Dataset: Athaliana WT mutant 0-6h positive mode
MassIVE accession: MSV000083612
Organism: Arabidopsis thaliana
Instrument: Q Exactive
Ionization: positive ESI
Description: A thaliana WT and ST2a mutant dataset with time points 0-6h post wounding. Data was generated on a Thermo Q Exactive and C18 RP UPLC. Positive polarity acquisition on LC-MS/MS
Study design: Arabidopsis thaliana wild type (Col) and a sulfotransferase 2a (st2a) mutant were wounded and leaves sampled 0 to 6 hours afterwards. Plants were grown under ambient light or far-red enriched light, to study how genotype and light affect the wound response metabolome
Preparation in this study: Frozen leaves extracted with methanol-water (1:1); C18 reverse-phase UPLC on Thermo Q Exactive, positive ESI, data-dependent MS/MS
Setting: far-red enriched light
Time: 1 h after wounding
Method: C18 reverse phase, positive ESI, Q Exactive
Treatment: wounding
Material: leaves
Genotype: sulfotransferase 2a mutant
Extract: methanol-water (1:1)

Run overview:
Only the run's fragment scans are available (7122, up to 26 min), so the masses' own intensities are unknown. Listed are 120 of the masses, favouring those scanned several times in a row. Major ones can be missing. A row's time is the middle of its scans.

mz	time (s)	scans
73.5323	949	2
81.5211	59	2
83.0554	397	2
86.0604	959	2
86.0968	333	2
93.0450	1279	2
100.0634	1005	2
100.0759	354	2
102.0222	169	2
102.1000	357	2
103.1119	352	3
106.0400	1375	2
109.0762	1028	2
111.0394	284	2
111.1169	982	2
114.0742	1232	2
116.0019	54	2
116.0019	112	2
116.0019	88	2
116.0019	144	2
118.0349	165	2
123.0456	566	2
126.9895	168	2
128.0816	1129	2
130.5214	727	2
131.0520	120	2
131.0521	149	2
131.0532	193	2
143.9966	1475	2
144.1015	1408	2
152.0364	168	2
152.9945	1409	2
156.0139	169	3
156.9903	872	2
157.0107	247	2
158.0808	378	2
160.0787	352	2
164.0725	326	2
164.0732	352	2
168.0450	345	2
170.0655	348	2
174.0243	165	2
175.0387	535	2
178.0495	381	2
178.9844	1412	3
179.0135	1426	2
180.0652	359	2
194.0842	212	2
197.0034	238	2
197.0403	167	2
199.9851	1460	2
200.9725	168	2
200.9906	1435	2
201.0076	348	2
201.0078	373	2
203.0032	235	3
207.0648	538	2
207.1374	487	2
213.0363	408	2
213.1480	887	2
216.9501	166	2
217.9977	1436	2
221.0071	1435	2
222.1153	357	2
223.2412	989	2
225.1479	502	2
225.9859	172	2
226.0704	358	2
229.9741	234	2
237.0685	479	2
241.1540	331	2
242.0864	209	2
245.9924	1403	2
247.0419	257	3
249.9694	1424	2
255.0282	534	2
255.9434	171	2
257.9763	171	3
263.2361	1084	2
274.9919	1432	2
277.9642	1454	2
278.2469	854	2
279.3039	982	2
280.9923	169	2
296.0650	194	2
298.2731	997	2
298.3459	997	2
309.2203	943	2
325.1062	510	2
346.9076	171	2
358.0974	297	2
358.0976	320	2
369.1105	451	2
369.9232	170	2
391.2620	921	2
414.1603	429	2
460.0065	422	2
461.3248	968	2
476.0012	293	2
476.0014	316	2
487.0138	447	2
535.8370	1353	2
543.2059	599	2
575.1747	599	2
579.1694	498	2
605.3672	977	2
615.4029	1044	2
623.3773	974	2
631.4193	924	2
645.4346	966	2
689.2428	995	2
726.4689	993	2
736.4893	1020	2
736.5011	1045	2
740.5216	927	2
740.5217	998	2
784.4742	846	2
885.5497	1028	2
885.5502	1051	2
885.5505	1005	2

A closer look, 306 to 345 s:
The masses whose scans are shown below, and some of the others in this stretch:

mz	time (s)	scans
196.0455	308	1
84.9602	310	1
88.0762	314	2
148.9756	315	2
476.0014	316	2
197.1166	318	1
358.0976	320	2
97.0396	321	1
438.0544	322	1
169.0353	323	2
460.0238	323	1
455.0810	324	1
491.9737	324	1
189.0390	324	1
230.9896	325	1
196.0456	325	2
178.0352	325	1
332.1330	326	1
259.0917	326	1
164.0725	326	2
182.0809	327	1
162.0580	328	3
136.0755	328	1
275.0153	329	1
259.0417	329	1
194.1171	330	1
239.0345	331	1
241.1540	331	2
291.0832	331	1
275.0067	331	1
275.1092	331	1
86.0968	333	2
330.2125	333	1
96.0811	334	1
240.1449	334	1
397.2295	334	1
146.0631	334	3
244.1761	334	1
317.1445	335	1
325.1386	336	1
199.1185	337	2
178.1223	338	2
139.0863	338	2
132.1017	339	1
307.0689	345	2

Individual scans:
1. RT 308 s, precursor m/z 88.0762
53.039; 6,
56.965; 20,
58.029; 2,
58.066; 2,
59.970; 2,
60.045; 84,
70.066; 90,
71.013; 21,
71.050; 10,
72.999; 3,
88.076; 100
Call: Ion C4H10NO+, likely [M+H]+ of C4H9NO; structure open.
Chance of each structure for C4H9NO [M+H]+: 0.41 N-ethylacetamide, CCNC(C)=O | 0.06 3-methylazetidin-2-ol, CC1CNC1O | 0.06 1-methylazetidin-2-ol, CN1CCC1O | 0.04 2-methylazetidin-2-ol, CC1(O)CCN1 | 0.43 none of these
Peak assignments: 53.039 C4H5+ (loss of H2O + NH3) | 60.045 C2H6NO+ (loss of C2H4) | 70.066 C4H8N+ (loss of H2O) | 71.050 C4H7O+ (loss of NH3) | 88.076 C4H10NO+ (precursor)

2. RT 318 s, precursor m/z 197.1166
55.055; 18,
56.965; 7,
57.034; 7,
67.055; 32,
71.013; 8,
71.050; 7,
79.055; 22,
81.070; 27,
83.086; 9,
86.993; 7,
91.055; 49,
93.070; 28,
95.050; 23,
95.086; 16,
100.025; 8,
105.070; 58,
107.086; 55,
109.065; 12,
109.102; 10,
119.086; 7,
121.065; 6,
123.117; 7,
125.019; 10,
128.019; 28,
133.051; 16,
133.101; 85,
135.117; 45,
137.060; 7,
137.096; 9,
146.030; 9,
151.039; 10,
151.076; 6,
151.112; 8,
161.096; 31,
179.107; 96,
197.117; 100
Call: Level 3: C11H16O3 | [M+H]+ | Loliolide or isomer | C1(C)(C)CC(O)CC2(C)OC(=O)C=C12. Class: Organoheterocyclic compounds / Benzofurans.
Peak assignments: 79.055 C6H7+ | 81.070 C6H9+ | 91.055 C7H7+ | 93.070 C7H9+ | 95.050 C6H7O+ | 95.086 C7H11+ | 105.070 C8H9+ (loss of C3H8O3) | 107.086 C8H11+ (loss of C3H6O3) | 109.065 C7H9O+ (loss of C4H8O2) | 109.102 C8H13+ (loss of C3H4O3) | 119.086 C9H11+ (loss of C2H6O3) | 121.065 C8H9O+ (loss of C3H8O2) | 123.117 C9H15+ (loss of C2H2O3) | 133.101 C10H13+ (loss of CH2O2 + H2O) | 135.117 C10H15+ (loss of CH2O3) | 137.060 C8H9O2+ (loss of C3H8O) | 137.096 C9H13O+ (loss of C2H4O2) | 151.076 C9H11O2+ (loss of C2H6O) | 151.112 C10H15O+ (loss of CH2O2) | 161.096 C11H13O+ (loss of 2 H2O) | 179.107 C11H15O2+ (loss of H2O) | 197.117 C11H17O3+ (precursor)

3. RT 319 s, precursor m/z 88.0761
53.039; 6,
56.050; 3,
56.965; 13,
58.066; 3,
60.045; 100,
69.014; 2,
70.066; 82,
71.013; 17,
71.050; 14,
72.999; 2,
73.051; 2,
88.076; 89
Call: Ion C4H10NO+, likely [M+H]+ of C4H9NO; structure open.
Chance of each structure for C4H9NO [M+H]+: 0.41 N-ethylacetamide, CCNC(C)=O | 0.06 3-methylazetidin-2-ol, CC1CNC1O | 0.06 1-methylazetidin-2-ol, CN1CCC1O | 0.04 2-methylazetidin-2-ol, CC1(O)CCN1 | 0.43 none of these
Peak assignments: 53.039 C4H5+ (loss of H2O + NH3) | 60.045 C2H6NO+ (loss of C2H4) | 70.066 C4H8N+ (loss of H2O) | 71.050 C4H7O+ (loss of NH3) | 88.076 C4H10NO+ (precursor)

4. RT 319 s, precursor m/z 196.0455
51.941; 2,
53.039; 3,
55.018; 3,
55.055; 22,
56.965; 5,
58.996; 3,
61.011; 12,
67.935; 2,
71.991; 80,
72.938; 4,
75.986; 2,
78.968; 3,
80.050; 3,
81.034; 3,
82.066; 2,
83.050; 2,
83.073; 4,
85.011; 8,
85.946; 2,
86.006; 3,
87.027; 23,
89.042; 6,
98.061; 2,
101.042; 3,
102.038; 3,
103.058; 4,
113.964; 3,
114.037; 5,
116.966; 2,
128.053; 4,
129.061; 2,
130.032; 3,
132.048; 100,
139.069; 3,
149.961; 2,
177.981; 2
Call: Ion C6H14NO2S2+, likely [M+H]+ of C6H13NO2S2; structure open.
Peak assignments: 55.055 C4H7+ | 61.011 C2H5S+ | 71.991 C2H2NS+ | 85.011 C4H5S+ | 87.027 C4H7S+ | 89.042 C4H9S+ | 103.058 C5H11S+ (loss of CH3NO2S) | 114.037 C5H8NS+ | 128.053 C6H10NS+ | 132.048 C5H10NOS+ (loss of CH4OS)

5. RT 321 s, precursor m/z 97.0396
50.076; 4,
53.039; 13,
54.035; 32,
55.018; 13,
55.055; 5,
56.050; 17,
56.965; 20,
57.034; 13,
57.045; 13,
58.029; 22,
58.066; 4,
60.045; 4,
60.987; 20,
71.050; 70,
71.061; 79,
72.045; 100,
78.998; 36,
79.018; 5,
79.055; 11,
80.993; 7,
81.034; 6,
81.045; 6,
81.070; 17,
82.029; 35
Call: Ion formula probably C4H5N2O+. Much of the strong signal is not assigned to this ion.

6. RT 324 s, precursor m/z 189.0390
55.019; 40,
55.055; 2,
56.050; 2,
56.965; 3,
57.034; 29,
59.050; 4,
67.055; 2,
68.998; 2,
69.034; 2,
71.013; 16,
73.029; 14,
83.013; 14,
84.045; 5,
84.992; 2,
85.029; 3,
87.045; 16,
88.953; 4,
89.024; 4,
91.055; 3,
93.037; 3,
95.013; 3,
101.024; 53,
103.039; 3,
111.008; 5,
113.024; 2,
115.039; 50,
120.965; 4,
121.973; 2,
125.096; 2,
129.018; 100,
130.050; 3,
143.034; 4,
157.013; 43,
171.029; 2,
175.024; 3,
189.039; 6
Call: Composition C7H9O6+; not identified further.
Peak assignments: 55.019 C3H3O+ | 57.034 C3H5O+ | 59.050 C3H7O+ | 71.013 C3H3O2+ | 73.029 C3H5O2+ | 83.013 C4H3O2+ | 87.045 C4H7O2+ | 101.024 C4H5O3+ (loss of C3H4O3) | 111.008 C5H3O3+ (loss of C2H6O3) | 115.039 C5H7O3+ (loss of C2H2O3) | 129.018 C5H5O4+ (loss of C2H4O2) | 157.013 C6H5O5+ (loss of CH4O) | 189.039 C7H9O6+ (precursor)

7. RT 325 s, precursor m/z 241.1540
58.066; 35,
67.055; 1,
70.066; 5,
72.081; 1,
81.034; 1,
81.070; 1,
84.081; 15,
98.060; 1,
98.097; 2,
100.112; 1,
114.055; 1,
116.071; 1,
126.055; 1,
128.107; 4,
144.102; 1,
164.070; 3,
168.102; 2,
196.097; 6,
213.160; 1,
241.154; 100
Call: Composition C12H21N2O3+; not identified further. Class: Carboxylic acids and derivatives.
Peak assignments: 58.066 C3H8N+ | 70.066 C4H8N+ | 84.081 C5H10N+ | 98.097 C6H12N+ | 128.107 C7H14NO+ | 164.070 C9H10NO2+ | 168.102 C9H14NO2+ (loss of C3H7NO) | 196.097 C10H14NO3+ (loss of C2H7N) | 241.154 C12H21N2O3+ (precursor)

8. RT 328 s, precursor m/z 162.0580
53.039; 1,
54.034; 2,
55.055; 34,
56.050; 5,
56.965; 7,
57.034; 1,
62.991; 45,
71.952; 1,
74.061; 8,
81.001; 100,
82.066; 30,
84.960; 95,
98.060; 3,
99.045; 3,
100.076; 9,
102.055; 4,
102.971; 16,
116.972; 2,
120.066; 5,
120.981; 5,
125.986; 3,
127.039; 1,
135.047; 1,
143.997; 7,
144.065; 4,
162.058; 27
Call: Ion C6H12NO2S+, likely [M+H]+ of C6H11NO2S; structure open. Class: Sulfonyls.
Chance of each structure for C6H11NO2S [M+H]+: 0.13 5-methylsulfonylpentanenitrile, CS(=O)(=O)CCCCC#N | 0.87 none of these
Peak assignments: 55.055 C4H7+ | 56.050 C3H6N+ | 62.991 CH3OS+ (loss of C5H9NO) | 74.061 C3H8NO+ (loss of C3H4OS) | 81.001 CH5O2S+ (loss of C5H7N) | 82.066 C5H8N+ (loss of CH4O2S) | 100.076 C5H10NO+ (loss of CH2OS) | 162.058 C6H12NO2S+ (precursor)

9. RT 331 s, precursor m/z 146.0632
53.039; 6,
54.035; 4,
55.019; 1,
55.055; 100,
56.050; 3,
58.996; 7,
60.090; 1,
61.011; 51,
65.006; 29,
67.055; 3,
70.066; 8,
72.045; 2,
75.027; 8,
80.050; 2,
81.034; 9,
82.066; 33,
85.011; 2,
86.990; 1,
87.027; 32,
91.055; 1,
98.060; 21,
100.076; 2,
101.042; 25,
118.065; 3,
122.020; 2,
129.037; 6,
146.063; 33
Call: Composition C6H12NOS+; not identified further. Class: Sulfoxides.
Peak assignments: 53.039 C4H5+ (loss of C2H7NOS) | 54.035 C3H4N+ (loss of C3H8OS) | 55.055 C4H7+ (loss of C2H5NOS) | 58.996 C2H3S+ (loss of C4H9NO) | 61.011 C2H5S+ (loss of C4H7NO) | 65.006 CH5OS+ (loss of C5H7N) | 70.066 C4H8N+ (loss of C2H4OS) | 75.027 C3H7S+ (loss of C3H5NO) | 81.034 C5H5O+ | 82.066 C5H8N+ (loss of CH4OS) | 87.027 C4H7S+ (loss of C2H5NO) | 98.060 C5H8NO+ (loss of CH4S) | 101.042 C5H9S+ (loss of CH3NO) | 129.037 C6H9OS+ (loss of NH3) | 146.063 C6H12NOS+ (precursor)

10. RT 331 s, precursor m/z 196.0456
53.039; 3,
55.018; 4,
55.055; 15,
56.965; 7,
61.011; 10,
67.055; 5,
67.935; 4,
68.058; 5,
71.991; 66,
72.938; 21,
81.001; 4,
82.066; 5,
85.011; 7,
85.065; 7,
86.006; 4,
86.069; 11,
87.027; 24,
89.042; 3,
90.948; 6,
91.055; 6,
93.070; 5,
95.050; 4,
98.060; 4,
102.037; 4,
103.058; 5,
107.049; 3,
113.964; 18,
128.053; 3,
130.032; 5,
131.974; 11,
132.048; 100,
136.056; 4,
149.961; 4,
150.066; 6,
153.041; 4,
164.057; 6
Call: Ion C6H14NO2S2+, likely [M+H]+ of C6H13NO2S2; structure open.
Peak assignments: 55.055 C4H7+ | 61.011 C2H5S+ | 67.055 C5H7+ | 71.991 C2H2NS+ | 82.066 C5H8N+ | 85.011 C4H5S+ | 85.065 C5H9O+ | 87.027 C4H7S+ | 103.058 C5H11S+ (loss of CH3NO2S) | 130.032 C5H8NOS+ | 132.048 C5H10NOS+ (loss of CH4OS) | 153.041 C5H13OS2+ (loss of HNCO)

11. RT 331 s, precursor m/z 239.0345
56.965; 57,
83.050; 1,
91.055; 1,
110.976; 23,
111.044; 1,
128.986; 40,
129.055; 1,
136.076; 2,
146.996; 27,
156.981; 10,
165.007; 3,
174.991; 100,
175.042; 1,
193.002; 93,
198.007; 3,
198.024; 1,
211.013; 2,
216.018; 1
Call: Likely calcium adduct ion: CaC8H11N2O4+.

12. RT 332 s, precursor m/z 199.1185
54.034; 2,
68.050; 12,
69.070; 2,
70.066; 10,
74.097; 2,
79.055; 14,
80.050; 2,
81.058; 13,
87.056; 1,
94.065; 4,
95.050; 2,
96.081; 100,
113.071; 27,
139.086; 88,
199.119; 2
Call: Ion C8H15N4O2+, likely [M+H]+ of C8H14N4O2; structure open.
Peak assignments: 68.050 C4H6N+ | 70.066 C4H8N+ | 79.055 C6H7+ | 96.081 C6H10N+ | 113.071 C5H9N2O+ (loss of C3H6N2O) | 139.086 C7H11N2O+ (loss of CH4N2O) | 199.119 C8H15N4O2+ (precursor)

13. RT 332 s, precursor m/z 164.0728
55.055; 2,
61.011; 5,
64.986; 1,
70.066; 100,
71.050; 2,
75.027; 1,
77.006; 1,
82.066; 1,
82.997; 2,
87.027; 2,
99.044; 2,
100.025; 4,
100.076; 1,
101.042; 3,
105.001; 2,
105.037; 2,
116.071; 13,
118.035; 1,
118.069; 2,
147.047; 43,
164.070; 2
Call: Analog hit: Methionine | CSCCC(N)C(=O)O | [M+H]+ | delta +14.0157 | +CH2. That gives C6H13NO2S ([M+H]+). Most simply one more CH2 (methylated form or homolog), position undetermined. The formula is firmer than the structure.
Peak assignments: 61.011 C2H5S+ | 70.066 C4H8N+ (loss of C2H6O2S) | 75.027 C3H7S+ (loss of C3H7NO2) | 77.006 C2H5OS+ (loss of C4H9NO) | 87.027 C4H7S+ (loss of C2H7NO2) | 99.044 C5H7O2+ | 101.042 C5H9S+ (loss of CH5NO2) | 116.071 C5H10NO2+ (loss of CH4S) | 118.069 C5H12NS+ (loss of CH2O2) | 147.047 C6H11O2S+ (loss of NH3)

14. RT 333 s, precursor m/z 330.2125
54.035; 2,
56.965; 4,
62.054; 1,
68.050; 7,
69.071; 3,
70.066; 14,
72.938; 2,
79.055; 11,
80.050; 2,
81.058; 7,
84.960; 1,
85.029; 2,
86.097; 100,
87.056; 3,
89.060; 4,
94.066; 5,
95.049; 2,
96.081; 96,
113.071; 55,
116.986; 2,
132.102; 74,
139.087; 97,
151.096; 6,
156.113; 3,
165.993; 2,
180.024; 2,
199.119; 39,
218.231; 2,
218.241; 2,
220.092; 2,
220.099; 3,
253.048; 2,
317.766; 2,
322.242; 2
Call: Ion formula probably C14H28N5O4+. This spectrum alone may not be enough to confirm it.
Peak assignments: 68.050 C4H6N+ | 70.066 C4H8N+ | 79.055 C6H7+ | 86.097 C5H12N+ | 94.066 C6H8N+ | 96.081 C6H10N+ | 113.071 C5H9N2O+ | 132.102 C6H14NO2+ | 139.087 C7H11N2O+ | 151.096 C6H15O4+ | 199.119 C8H15N4O2+

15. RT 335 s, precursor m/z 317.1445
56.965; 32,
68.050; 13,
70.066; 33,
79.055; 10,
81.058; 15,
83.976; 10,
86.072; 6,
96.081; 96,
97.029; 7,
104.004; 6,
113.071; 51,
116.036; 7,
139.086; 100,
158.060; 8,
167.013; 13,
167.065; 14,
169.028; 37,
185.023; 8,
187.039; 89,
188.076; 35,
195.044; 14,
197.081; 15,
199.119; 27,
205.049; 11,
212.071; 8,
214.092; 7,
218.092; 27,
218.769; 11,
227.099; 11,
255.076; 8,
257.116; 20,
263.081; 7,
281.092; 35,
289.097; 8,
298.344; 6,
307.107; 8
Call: Fragments with one fitting formula: 158.060 C10H8NO+, 113.071 C5H9N2O+, 97.029 C5H5O2+, 96.081 C6H10N+, 79.055 C6H7+, 70.066 C4H8N+, 68.050 C4H6N+. Commonly read as 70.066 (proline immonium), though other structures fit.

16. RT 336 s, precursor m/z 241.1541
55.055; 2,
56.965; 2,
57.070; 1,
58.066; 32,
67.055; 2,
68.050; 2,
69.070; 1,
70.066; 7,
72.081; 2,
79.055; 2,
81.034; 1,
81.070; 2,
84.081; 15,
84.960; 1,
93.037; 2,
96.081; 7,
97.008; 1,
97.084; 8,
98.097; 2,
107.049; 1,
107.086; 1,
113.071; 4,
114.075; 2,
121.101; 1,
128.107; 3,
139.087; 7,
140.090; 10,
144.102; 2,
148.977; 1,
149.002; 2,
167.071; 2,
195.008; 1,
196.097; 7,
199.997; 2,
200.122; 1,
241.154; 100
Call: Composition C12H21N2O3+; not identified further. This scan alone may not settle the call.
Peak assignments: 55.055 C4H7+ | 57.070 C4H9+ | 58.066 C3H8N+ | 67.055 C5H7+ | 68.050 C4H6N+ | 70.066 C4H8N+ | 72.081 C4H10N+ | 79.055 C6H7+ | 81.070 C6H9+ | 84.081 C5H10N+ | 96.081 C6H10N+ | 98.097 C6H12N+ | 107.049 C7H7O+ | 113.071 C5H9N2O+ | 128.107 C7H14NO+ | 139.087 C7H11N2O+ | 144.102 C7H14NO2+ (loss of C5H7NO) | 167.071 C9H11O3+ (loss of C3H10N2) | 196.097 C10H14NO3+ (loss of C2H7N) | 241.154 C12H21N2O3+ (precursor)

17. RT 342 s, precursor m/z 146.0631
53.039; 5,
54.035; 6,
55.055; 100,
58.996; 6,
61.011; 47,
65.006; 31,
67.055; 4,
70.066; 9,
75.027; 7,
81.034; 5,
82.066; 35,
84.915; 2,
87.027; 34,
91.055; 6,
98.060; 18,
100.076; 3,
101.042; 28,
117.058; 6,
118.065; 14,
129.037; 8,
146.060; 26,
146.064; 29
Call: Composition C6H12NOS+; not identified further. Class: Sulfoxides.
Peak assignments: 53.039 C4H5+ (loss of C2H7NOS) | 54.035 C3H4N+ (loss of C3H8OS) | 55.055 C4H7+ (loss of C2H5NOS) | 58.996 C2H3S+ (loss of C4H9NO) | 61.011 C2H5S+ (loss of C4H7NO) | 65.006 CH5OS+ (loss of C5H7N) | 70.066 C4H8N+ (loss of C2H4OS) | 75.027 C3H7S+ (loss of C3H5NO) | 81.034 C5H5O+ | 82.066 C5H8N+ (loss of CH4OS) | 87.027 C4H7S+ (loss of C2H5NO) | 98.060 C5H8NO+ (loss of CH4S) | 101.042 C5H9S+ (loss of CH3NO) | 129.037 C6H9OS+ (loss of NH3) | 146.064 C6H12NOS+ (precursor)

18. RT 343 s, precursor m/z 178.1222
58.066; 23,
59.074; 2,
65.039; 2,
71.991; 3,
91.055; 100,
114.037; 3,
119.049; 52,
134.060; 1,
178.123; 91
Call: Composition C11H16NO+; not identified further.
Chance of each structure for C11H16NO [M]+: 0.09 trimethyl-(2-oxo-1-phenylethyl)azanium, C[N+](C)(C)C(C=O)c1ccccc1 | 0.09 (4-formylphenyl)methyl-trimethylazanium, C[N+](C)(C)Cc1ccc(C=O)cc1 | 0.07 trimethyl(phenacyl)azanium, C[N+](C)(C)CC(=O)c1ccccc1 | 0.75 none of these
Peak assignments: 58.066 C3H8N+ | 91.055 C7H7+ (loss of C4H9NO) | 119.049 C8H7O+ (loss of C3H9N) | 178.123 C11H16NO+ (precursor)

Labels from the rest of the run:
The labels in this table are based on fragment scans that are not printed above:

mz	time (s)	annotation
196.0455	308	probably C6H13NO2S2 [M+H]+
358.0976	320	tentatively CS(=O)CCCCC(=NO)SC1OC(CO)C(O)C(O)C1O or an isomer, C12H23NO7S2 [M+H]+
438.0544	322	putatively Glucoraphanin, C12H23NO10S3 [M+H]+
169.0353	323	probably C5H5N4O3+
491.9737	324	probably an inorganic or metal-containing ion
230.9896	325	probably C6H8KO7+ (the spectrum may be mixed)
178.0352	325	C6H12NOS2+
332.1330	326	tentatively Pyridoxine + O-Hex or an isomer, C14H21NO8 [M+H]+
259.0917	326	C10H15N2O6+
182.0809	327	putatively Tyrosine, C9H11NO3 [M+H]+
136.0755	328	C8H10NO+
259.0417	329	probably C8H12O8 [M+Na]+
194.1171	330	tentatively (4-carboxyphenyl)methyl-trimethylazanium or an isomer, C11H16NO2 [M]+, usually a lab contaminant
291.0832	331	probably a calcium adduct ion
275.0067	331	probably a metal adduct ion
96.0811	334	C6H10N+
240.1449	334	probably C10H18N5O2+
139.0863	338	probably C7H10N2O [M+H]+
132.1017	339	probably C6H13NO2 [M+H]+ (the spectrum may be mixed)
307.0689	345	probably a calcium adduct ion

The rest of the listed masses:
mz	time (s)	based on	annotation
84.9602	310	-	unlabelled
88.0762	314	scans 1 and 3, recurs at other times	probably C4H9NO [M+H]+ (perhaps background, or a peak's tail)
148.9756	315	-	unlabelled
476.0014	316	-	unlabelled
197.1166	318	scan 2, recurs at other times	tentatively Loliolide or an isomer, C11H16O3 [M+H]+ (perhaps background, or a peak's tail)
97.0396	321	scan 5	tentatively C4H5N2O+ (the spectrum may be mixed)
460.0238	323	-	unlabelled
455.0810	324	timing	probably [M+NH4]+ of the molecule that gives 438.0544 (putatively Glucoraphanin)
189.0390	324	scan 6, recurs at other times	C7H9O6+ (perhaps background, or a peak's tail)
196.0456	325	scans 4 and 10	probably C6H13NO2S2 [M+H]+
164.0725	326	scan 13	probably C6H13NO2S [M+H]+
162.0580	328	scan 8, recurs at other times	probably C6H11NO2S [M+H]+ (perhaps background, or a peak's tail)
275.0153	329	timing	probably [M+K]+ of the molecule that gives 259.0417 (C8H12O8)
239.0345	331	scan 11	probably a calcium adduct ion
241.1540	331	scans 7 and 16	C12H21N2O3+
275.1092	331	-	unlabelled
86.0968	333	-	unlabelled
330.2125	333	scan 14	tentatively C14H28N5O4+
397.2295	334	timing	probably [2M+H]+ of the molecule that gives 199.1185 (C8H14N4O2)
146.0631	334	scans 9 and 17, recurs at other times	C6H12NOS+ (perhaps background, or a peak's tail)
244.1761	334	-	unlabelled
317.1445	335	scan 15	unlabelled
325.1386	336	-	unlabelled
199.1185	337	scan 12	probably C8H14N4O2 [M+H]+
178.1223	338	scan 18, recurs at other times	C11H16NO+ (perhaps background, or a peak's tail)

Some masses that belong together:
- At 322 s, 2 masses probably come from one molecule, putatively Glucoraphanin (C12H23NO10S3): 438.0544 [M+H]+ and 455.0810 [M+NH4]+.
- At 329 s, 2 masses probably come from one molecule, C8H12O8: 259.0417 [M+Na]+ and 275.0153 [M+K]+.
- At 337 s, 2 masses probably come from one molecule, C8H14N4O2: 199.1185 [M+H]+ and 397.2295 [2M+H]+.